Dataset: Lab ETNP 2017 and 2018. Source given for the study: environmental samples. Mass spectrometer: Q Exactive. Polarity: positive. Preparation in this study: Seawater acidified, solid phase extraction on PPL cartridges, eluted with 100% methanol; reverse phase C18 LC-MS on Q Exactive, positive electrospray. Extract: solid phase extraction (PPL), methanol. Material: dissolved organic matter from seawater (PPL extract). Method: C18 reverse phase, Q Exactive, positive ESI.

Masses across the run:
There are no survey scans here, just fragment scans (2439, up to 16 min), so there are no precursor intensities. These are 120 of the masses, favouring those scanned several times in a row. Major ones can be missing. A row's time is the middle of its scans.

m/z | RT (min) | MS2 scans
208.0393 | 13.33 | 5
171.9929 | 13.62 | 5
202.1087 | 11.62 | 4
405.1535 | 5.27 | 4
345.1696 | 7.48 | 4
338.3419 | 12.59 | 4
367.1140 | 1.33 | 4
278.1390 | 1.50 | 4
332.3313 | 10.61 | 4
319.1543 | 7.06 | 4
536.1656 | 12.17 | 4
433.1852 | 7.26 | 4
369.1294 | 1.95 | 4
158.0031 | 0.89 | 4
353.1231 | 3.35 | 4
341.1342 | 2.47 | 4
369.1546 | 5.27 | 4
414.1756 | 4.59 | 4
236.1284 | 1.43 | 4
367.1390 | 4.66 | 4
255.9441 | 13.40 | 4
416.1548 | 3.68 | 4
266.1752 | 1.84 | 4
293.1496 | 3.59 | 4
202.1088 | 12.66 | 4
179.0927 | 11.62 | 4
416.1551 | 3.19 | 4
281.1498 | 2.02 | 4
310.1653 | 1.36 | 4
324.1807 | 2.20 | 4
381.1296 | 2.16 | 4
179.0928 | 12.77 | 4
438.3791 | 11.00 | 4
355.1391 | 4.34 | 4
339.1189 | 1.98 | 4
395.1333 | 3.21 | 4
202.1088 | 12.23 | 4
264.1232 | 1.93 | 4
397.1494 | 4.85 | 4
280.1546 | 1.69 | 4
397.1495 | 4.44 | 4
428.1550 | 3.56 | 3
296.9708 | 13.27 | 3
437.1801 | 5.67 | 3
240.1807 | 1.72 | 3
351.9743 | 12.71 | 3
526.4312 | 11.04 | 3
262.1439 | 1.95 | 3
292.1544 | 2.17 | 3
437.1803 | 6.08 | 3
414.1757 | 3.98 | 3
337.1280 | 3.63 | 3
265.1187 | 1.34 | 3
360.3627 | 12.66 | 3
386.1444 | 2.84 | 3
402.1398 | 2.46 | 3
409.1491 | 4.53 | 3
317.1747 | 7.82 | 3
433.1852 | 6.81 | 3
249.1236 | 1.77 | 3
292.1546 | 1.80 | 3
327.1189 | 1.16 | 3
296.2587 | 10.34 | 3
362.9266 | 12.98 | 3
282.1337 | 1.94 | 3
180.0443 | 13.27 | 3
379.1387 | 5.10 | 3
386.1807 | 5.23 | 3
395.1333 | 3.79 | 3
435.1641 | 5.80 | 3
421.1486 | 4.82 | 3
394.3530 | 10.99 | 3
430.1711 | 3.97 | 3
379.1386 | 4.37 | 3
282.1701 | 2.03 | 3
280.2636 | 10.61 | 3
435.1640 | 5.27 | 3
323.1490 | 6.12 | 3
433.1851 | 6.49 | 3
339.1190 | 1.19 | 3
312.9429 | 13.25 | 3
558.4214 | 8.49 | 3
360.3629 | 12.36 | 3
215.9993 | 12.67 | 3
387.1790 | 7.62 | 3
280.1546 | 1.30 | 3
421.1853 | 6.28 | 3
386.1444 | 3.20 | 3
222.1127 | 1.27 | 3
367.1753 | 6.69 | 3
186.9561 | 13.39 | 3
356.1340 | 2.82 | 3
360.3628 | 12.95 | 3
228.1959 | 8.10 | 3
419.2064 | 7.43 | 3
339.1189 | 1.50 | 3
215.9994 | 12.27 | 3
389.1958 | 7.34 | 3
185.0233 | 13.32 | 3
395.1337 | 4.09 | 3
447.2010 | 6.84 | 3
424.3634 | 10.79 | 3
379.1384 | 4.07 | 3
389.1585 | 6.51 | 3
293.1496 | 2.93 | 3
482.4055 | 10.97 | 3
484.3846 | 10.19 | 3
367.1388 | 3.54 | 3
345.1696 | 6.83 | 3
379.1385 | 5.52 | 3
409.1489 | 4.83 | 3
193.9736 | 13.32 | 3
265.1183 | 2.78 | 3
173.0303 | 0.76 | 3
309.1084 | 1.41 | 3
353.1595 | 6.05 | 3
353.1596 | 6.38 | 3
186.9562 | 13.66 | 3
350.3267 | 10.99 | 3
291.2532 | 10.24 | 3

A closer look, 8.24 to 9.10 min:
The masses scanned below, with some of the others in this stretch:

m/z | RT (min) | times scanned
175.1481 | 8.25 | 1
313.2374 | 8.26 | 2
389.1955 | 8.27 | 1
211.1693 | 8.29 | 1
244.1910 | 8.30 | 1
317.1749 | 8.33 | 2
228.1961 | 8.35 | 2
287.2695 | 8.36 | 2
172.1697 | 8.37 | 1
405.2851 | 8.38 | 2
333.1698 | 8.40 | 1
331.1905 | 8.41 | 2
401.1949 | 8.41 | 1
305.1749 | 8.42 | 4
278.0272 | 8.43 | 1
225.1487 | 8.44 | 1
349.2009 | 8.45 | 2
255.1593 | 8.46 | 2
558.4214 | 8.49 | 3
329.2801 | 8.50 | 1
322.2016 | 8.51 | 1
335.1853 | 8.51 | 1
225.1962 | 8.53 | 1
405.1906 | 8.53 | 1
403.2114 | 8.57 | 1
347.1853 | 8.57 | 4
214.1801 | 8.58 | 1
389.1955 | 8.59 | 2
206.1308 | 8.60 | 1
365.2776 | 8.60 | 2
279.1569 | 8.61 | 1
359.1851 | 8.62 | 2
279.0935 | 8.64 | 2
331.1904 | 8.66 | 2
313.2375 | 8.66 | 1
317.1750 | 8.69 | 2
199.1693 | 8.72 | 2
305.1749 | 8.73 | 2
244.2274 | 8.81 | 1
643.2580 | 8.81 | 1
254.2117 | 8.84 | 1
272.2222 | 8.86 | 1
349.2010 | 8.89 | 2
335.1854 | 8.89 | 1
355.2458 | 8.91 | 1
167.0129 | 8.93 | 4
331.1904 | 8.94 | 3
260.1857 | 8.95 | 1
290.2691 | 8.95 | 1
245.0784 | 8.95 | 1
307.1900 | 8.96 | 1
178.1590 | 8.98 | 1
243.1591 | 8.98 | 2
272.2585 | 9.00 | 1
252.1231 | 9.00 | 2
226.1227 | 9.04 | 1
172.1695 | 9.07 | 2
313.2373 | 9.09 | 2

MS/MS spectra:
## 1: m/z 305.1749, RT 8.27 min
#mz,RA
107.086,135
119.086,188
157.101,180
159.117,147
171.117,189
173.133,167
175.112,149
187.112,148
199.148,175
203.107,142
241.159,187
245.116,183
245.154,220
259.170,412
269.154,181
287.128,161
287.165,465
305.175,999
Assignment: The ion is C18H25O4+. (p = 1.00).
Peaks:
107.086 C8H11+
119.086 C9H11+
157.101 C12H13+
159.117 C12H15+
171.117 C13H15+
173.133 C13H17+
175.112 C12H15O+
187.112 C13H15O+
199.148 C15H19+
203.107 C13H15O2+
241.159 C17H21O+
245.154 C16H21O2+
259.170 C17H23O2+
269.154 C18H21O2+
287.165 C18H23O3+
305.175 C18H25O4+ precursor

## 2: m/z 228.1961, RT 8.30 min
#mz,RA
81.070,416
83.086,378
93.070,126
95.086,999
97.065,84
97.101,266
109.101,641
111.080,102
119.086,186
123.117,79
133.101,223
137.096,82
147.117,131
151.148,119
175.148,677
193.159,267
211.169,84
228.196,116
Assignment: The ion is C13H26NO2+. (p = 1.00).
Peaks:
81.070 C6H9+
83.086 C6H11+
93.070 C7H9+
95.086 C7H11+
97.065 C6H9O+
97.101 C7H13+
109.101 C8H13+
111.080 C7H11O+
119.086 C9H11+
123.117 C9H15+
133.101 C10H13+
147.117 C11H15+
151.148 C11H19+
175.148 C13H19+
193.159 C13H21O+
211.169 C13H23O2+
228.196 C13H26NO2+ precursor

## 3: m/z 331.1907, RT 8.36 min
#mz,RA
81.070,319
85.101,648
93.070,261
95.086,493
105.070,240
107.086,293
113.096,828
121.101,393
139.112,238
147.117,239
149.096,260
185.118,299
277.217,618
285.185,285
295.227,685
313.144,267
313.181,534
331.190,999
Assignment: The ion is C20H27O4+. (p = 1.00).
Peaks:
81.070 C6H9+
85.101 C6H13+
93.070 C7H9+
95.086 C7H11+
105.070 C8H9+
107.086 C8H11+
113.096 C7H13O+
121.101 C9H13+
139.112 C9H15O+
147.117 C11H15+
149.096 C10H13O+
185.118 C10H17O3+
285.185 C19H25O2+
313.181 C20H25O3+
331.190 C20H27O4+ precursor

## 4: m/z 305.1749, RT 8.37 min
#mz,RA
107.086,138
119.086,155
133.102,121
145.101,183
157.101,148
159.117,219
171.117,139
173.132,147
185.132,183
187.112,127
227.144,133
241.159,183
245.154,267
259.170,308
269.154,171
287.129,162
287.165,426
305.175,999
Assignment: The ion is C18H25O4+. (p = 1.00).
Peaks:
107.086 C8H11+
119.086 C9H11+
133.102 C10H13+
145.101 C11H13+
157.101 C12H13+
159.117 C12H15+
171.117 C13H15+
173.132 C13H17+
185.132 C14H17+
187.112 C13H15O+
227.144 C16H19O+
241.159 C17H21O+
245.154 C16H21O2+
259.170 C17H23O2+
269.154 C18H21O2+
287.165 C18H23O3+
305.175 C18H25O4+ precursor

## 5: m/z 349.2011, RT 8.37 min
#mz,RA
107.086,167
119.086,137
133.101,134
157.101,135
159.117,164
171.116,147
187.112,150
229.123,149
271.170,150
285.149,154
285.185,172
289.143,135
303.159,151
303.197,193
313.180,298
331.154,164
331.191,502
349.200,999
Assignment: The ion is C20H29O5+. (p = 1.00).
Peaks:
107.086 C8H11+
119.086 C9H11+
133.101 C10H13+
157.101 C12H13+
159.117 C12H15+
171.116 C13H15+
187.112 C13H15O+
229.123 C15H17O2+
271.170 C18H23O2+
285.149 C18H21O3+
285.185 C19H25O2+
289.143 C17H21O4+
303.159 C18H23O4+
303.197 C19H27O3+
313.180 C20H25O3+
331.191 C20H27O4+
349.200 C20H29O5+ precursor

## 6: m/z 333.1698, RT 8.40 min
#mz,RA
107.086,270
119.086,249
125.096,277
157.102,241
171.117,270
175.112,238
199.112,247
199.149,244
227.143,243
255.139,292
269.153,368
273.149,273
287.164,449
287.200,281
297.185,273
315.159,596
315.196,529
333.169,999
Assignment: The ion is C19H25O5+. (p = 1.00).
Peaks:
107.086 C8H11+
119.086 C9H11+
125.096 C8H13O+
157.102 C12H13+
171.117 C13H15+
175.112 C12H15O+
199.112 C14H15O+
199.149 C15H19+
227.143 C16H19O+
255.139 C17H19O2+
269.153 C18H21O2+
273.149 C17H21O3+
287.164 C18H23O3+
315.159 C19H23O4+
333.169 C19H25O5+ precursor

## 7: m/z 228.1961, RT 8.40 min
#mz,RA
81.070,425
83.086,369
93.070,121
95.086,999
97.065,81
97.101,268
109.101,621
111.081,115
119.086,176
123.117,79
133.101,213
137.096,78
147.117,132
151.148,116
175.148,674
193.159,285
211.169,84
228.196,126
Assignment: The ion is C13H26NO2+. (p = 1.00).
Peaks:
81.070 C6H9+
83.086 C6H11+
93.070 C7H9+
95.086 C7H11+
97.065 C6H9O+
97.101 C7H13+
109.101 C8H13+
111.081 C7H11O+
119.086 C9H11+
123.117 C9H15+
133.101 C10H13+
147.117 C11H15+
151.148 C11H19+
175.148 C13H19+
193.159 C13H21O+
211.169 C13H23O2+
228.196 C13H26NO2+ precursor

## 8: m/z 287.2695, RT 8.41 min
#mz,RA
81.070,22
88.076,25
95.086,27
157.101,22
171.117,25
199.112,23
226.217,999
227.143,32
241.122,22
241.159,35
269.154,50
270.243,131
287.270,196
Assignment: Ion C16H35N2O2+, likely [M+H]+ of C16H34N2O2; structure open. (p = 0.95).
Peaks:
226.217 C14H28NO+
270.243 C16H32NO2+
287.270 C16H35N2O2+ precursor
Candidates for C16H34N2O2 [M+H]+, with the chance of each:
N-[2-(2-hydroxyethylamino)ethyl]dodecanamide, CCCCCCCCCCCC(=O)NCCNCCO: 46%
none of these: 54%

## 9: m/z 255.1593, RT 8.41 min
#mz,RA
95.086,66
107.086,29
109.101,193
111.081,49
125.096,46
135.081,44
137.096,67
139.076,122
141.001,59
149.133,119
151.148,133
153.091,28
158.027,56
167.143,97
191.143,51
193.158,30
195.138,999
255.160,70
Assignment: The ion is C14H23O4+. (p = 0.99).
Peaks:
95.086 C7H11+
109.101 C8H13+
111.081 C7H11O+
125.096 C8H13O+
135.081 C9H11O+
137.096 C9H13O+
139.076 C8H11O2+
149.133 C11H17+
151.148 C11H19+
167.143 C11H19O+
191.143 C13H19O+
195.138 C12H19O2+
255.160 C14H23O4+ precursor

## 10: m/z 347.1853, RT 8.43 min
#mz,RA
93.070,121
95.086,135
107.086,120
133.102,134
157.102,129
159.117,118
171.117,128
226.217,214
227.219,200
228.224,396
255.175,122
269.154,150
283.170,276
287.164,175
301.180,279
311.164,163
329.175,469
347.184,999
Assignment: The ion is C20H27O5+. (p = 1.00).
Peaks:
93.070 C7H9+
95.086 C7H11+
107.086 C8H11+
133.102 C10H13+
157.102 C12H13+
159.117 C12H15+
171.117 C13H15+
255.175 C18H23O+
269.154 C18H21O2+
283.170 C19H23O2+
287.164 C18H23O3+
301.180 C19H25O3+
311.164 C20H23O3+
329.175 C20H25O4+
347.184 C20H27O5+ precursor

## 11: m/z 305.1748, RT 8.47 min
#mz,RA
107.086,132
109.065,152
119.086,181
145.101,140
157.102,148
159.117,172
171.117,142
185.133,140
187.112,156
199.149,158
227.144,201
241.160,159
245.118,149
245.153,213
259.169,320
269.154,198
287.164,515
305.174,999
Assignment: The ion is C18H25O4+. (p = 1.00).
Peaks:
107.086 C8H11+
109.065 C7H9O+
119.086 C9H11+
145.101 C11H13+
157.102 C12H13+
159.117 C12H15+
171.117 C13H15+
185.133 C14H17+
187.112 C13H15O+
199.149 C15H19+
227.144 C16H19O+
241.160 C17H21O+
245.118 C15H17O3+
245.153 C16H21O2+
259.169 C17H23O2+
269.154 C18H21O2+
287.164 C18H23O3+
305.174 C18H25O4+ precursor

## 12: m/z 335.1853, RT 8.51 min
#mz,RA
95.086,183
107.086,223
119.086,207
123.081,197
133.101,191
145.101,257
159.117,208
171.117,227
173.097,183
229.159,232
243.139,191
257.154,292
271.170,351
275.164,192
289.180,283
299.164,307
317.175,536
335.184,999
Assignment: The ion is C19H27O5+. (p = 1.00).
Peaks:
95.086 C7H11+
107.086 C8H11+
119.086 C9H11+
123.081 C8H11O+
133.101 C10H13+
145.101 C11H13+
159.117 C12H15+
171.117 C13H15+
173.097 C12H13O+
229.159 C16H21O+
243.139 C16H19O2+
257.154 C17H21O2+
271.170 C18H23O2+
275.164 C17H23O3+
289.180 C18H25O3+
299.164 C19H23O3+
317.175 C19H25O4+
335.184 C19H27O5+ precursor

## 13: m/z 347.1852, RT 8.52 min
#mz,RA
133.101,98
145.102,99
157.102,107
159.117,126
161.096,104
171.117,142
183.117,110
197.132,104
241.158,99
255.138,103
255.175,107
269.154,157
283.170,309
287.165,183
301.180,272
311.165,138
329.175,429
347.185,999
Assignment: The ion is C20H27O5+. (p = 1.00).
Peaks:
133.101 C10H13+
145.102 C11H13+
157.102 C12H13+
159.117 C12H15+
161.096 C11H13O+
171.117 C13H15+
183.117 C14H15+
197.132 C15H17+
241.158 C17H21O+
255.138 C17H19O2+
255.175 C18H23O+
269.154 C18H21O2+
283.170 C19H23O2+
287.165 C18H23O3+
301.180 C19H25O3+
311.165 C20H23O3+
329.175 C20H25O4+
347.185 C20H27O5+ precursor

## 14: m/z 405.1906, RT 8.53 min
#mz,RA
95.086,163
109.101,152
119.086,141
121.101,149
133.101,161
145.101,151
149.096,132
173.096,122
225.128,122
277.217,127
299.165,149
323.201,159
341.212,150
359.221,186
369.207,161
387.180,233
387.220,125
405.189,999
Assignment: The ion is C22H29O7+. (p = 0.99).
Peaks:
95.086 C7H11+
109.101 C8H13+
119.086 C9H11+
121.101 C9H13+
133.101 C10H13+
145.101 C11H13+
149.096 C10H13O+
173.096 C12H13O+
225.128 C16H17O+
299.165 C19H23O3+
387.180 C22H27O6+
405.189 C22H29O7+ precursor

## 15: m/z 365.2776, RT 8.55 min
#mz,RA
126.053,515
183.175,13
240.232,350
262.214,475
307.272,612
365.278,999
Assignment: [M+Na]+ of C19H38N2O3: Lauramidopropyl betaine, CCCCCCCCCCCC(=O)NCCC[N+](C)(C)CC(=O)[O-], or an isomer much like it. (p = 0.94). Likely class: Carboxylic acids and derivatives.
Peaks:
126.053 C4H9NNaO2+
240.232 C15H30NO+
262.214 C15H29NNaO+
307.272 C17H36N2NaO+
365.278 C19H38N2NaO3+ precursor

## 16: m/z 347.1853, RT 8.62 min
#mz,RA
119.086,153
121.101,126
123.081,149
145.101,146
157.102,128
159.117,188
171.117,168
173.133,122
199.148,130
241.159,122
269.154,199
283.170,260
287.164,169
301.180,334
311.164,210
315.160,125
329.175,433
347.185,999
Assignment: The ion is C20H27O5+. (p = 0.99).
Peaks:
119.086 C9H11+
121.101 C9H13+
123.081 C8H11O+
145.101 C11H13+
157.102 C12H13+
159.117 C12H15+
171.117 C13H15+
173.133 C13H17+
199.148 C15H19+
241.159 C17H21O+
269.154 C18H21O2+
283.170 C19H23O2+
287.164 C18H23O3+
301.180 C19H25O3+
311.164 C20H23O3+
315.160 C19H23O4+
329.175 C20H25O4+
347.185 C20H27O5+ precursor

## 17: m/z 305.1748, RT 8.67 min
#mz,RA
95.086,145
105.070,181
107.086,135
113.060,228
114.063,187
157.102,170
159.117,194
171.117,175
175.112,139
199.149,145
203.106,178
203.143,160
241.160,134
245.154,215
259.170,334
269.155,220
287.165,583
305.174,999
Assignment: The ion is C18H25O4+. (p = 0.99).
Peaks:
95.086 C7H11+
105.070 C8H9+
107.086 C8H11+
113.060 C6H9O2+
157.102 C12H13+
159.117 C12H15+
171.117 C13H15+
175.112 C12H15O+
199.149 C15H19+
203.106 C13H15O2+
203.143 C14H19O+
241.160 C17H21O+
245.154 C16H21O2+
259.170 C17H23O2+
269.155 C18H21O2+
287.165 C18H23O3+
305.174 C18H25O4+ precursor

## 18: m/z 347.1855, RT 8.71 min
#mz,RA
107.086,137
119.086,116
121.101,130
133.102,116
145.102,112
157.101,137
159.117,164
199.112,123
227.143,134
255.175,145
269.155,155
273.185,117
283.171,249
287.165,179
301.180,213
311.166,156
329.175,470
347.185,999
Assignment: The ion is C20H27O5+. (p = 1.00).
Peaks:
107.086 C8H11+
119.086 C9H11+
121.101 C9H13+
133.102 C10H13+
145.102 C11H13+
157.101 C12H13+
159.117 C12H15+
199.112 C14H15O+
227.143 C16H19O+
255.175 C18H23O+
269.155 C18H21O2+
273.185 C18H25O2+
287.165 C18H23O3+
301.180 C19H25O3+
329.175 C20H25O4+
347.185 C20H27O5+ precursor

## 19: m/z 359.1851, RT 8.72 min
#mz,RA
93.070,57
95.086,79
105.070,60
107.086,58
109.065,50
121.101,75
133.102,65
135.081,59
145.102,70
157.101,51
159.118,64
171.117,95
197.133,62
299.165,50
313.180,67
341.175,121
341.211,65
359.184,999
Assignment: The ion is C21H27O5+. (p = 1.00).
Peaks:
93.070 C7H9+
95.086 C7H11+
105.070 C8H9+
107.086 C8H11+
109.065 C7H9O+
121.101 C9H13+
133.102 C10H13+
135.081 C9H11O+
145.102 C11H13+
157.101 C12H13+
159.118 C12H15+
171.117 C13H15+
197.133 C15H17+
299.165 C19H23O3+
313.180 C20H25O3+
341.175 C21H25O4+
359.184 C21H27O5+ precursor

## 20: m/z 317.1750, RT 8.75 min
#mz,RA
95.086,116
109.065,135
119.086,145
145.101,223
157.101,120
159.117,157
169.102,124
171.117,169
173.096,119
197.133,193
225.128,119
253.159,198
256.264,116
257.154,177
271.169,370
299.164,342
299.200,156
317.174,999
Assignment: Ion C19H25O4+, likely [M+H]+ of C19H24O4; structure open. (p = 0.73).
Peaks:
95.086 C7H11+
109.065 C7H9O+
119.086 C9H11+
145.101 C11H13+
157.101 C12H13+
159.117 C12H15+
169.102 C13H13+
171.117 C13H15+
173.096 C12H13O+
197.133 C15H17+
225.128 C16H17O+
253.159 C18H21O+
257.154 C17H21O2+
271.169 C18H23O2+
299.164 C19H23O3+
317.174 C19H25O4+ precursor

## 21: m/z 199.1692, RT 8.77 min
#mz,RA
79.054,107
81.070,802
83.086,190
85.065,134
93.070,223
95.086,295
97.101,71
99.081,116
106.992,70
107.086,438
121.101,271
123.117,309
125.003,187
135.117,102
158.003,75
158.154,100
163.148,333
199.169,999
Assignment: The ion is C12H23O2+. (p = 1.00).
Peaks:
79.054 C6H7+
81.070 C6H9+
83.086 C6H11+
85.065 C5H9O+
93.070 C7H9+
95.086 C7H11+
97.101 C7H13+
99.081 C6H11O+
107.086 C8H11+
121.101 C9H13+
123.117 C9H15+
135.117 C10H15+
163.148 C12H19+
199.169 C12H23O2+ precursor

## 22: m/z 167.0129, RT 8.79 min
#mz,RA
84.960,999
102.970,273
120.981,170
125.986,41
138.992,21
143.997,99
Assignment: Likely inorganic or metal-containing ion. (p = 0.80)

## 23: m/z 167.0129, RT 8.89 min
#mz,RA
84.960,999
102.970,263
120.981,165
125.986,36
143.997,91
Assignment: Likely inorganic or metal-containing ion. (p = 0.80)

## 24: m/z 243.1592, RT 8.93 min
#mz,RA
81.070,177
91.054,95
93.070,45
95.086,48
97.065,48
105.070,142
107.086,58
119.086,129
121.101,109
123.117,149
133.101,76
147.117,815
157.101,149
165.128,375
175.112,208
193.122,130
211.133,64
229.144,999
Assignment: A weak lead: FA 12:2;O2 methyl ester, C13H22O4, [M+H]+. (p = 0.55).
Peaks:
81.070 C6H9+
91.054 C7H7+
93.070 C7H9+
95.086 C7H11+
97.065 C6H9O+
105.070 C8H9+
107.086 C8H11+
119.086 C9H11+
121.101 C9H13+
123.117 C9H15+
133.101 C10H13+
147.117 C11H15+
157.101 C12H13+
165.128 C11H17O+
175.112 C12H15O+
193.122 C12H17O2+
211.133 C12H19O3+
229.144 C12H21O4+

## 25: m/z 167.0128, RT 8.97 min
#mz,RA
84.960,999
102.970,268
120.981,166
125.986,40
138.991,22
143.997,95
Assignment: Likely inorganic or metal-containing ion. (p = 0.80)

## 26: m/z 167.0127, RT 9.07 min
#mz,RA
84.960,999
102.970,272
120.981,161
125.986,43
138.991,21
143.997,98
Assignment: Likely inorganic or metal-containing ion. (p = 0.80)

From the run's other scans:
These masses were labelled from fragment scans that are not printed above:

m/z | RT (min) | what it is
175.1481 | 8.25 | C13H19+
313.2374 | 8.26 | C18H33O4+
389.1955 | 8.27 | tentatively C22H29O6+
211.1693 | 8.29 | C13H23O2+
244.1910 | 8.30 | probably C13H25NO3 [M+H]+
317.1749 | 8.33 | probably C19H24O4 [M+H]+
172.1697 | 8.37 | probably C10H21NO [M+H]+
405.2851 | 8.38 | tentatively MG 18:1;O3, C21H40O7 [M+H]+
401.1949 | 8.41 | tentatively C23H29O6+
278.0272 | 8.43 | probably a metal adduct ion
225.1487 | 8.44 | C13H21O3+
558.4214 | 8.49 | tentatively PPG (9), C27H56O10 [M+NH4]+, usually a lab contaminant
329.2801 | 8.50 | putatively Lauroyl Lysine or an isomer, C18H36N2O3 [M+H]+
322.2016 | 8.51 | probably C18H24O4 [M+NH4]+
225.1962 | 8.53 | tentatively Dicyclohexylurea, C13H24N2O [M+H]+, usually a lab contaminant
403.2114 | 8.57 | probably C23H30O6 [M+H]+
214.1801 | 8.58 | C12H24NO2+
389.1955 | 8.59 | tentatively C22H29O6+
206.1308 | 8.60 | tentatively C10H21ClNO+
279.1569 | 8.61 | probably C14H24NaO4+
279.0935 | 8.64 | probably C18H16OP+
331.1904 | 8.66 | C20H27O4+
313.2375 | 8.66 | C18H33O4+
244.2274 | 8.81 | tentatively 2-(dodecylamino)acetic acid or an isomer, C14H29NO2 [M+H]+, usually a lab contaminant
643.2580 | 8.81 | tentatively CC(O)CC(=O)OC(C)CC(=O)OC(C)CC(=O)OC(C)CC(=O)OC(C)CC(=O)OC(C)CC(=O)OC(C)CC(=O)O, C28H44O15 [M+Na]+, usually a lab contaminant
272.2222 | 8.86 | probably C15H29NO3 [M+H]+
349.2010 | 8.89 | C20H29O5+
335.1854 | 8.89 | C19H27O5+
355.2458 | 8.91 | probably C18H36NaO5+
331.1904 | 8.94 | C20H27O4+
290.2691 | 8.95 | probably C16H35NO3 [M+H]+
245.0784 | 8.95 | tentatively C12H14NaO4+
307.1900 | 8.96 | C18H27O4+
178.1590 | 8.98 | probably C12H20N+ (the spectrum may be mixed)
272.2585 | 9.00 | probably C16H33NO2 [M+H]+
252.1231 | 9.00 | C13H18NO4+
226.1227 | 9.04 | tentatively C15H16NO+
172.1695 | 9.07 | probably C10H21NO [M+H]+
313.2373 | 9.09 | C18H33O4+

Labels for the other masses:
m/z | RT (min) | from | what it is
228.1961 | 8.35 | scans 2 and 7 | C13H26NO2+
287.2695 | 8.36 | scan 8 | probably C16H34N2O2 [M+H]+
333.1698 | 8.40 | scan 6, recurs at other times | C19H25O5+ (perhaps background, or a peak's tail)
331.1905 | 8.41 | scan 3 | C20H27O4+
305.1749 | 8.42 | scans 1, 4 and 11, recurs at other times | C18H25O4+ (perhaps background, or a peak's tail)
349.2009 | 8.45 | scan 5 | C20H29O5+
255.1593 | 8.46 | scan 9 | C14H23O4+
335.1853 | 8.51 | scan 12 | C19H27O5+
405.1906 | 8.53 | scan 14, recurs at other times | C22H29O7+ (perhaps background, or a peak's tail)
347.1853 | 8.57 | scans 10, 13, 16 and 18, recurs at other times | C20H27O5+ (perhaps background, or a peak's tail)
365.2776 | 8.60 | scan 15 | Lauramidopropyl betaine or an isomer, C19H38N2O3 [M+Na]+, usually a lab contaminant
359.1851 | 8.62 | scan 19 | C21H27O5+
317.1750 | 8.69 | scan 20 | probably C19H24O4 [M+H]+
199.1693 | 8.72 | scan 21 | C12H23O2+
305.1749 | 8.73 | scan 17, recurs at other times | C18H25O4+ (perhaps background, or a peak's tail)
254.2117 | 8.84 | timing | probably [M+H-H2O]+ of the molecule that gives 272.2222 (C15H29NO3)
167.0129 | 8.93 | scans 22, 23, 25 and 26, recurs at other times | probably an inorganic or metal-containing ion (perhaps background, or a peak's tail)
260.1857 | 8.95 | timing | probably [M+NH4]+ of the molecule that gives 243.1591 (tentatively FA 12:2;O2 methyl ester)
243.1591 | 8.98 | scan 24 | tentatively FA 12:2;O2 methyl ester, C13H22O4 [M+H]+

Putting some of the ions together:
- At 8.86 min, 2 masses probably come from one molecule, C15H29NO3: 272.2222 [M+H]+ and 254.2117 [M+H-H2O]+.
- At 8.98 min, 2 masses probably come from one molecule, tentatively FA 12:2;O2 methyl ester (C13H22O4): 243.1591 [M+H]+ and 260.1857 [M+NH4]+.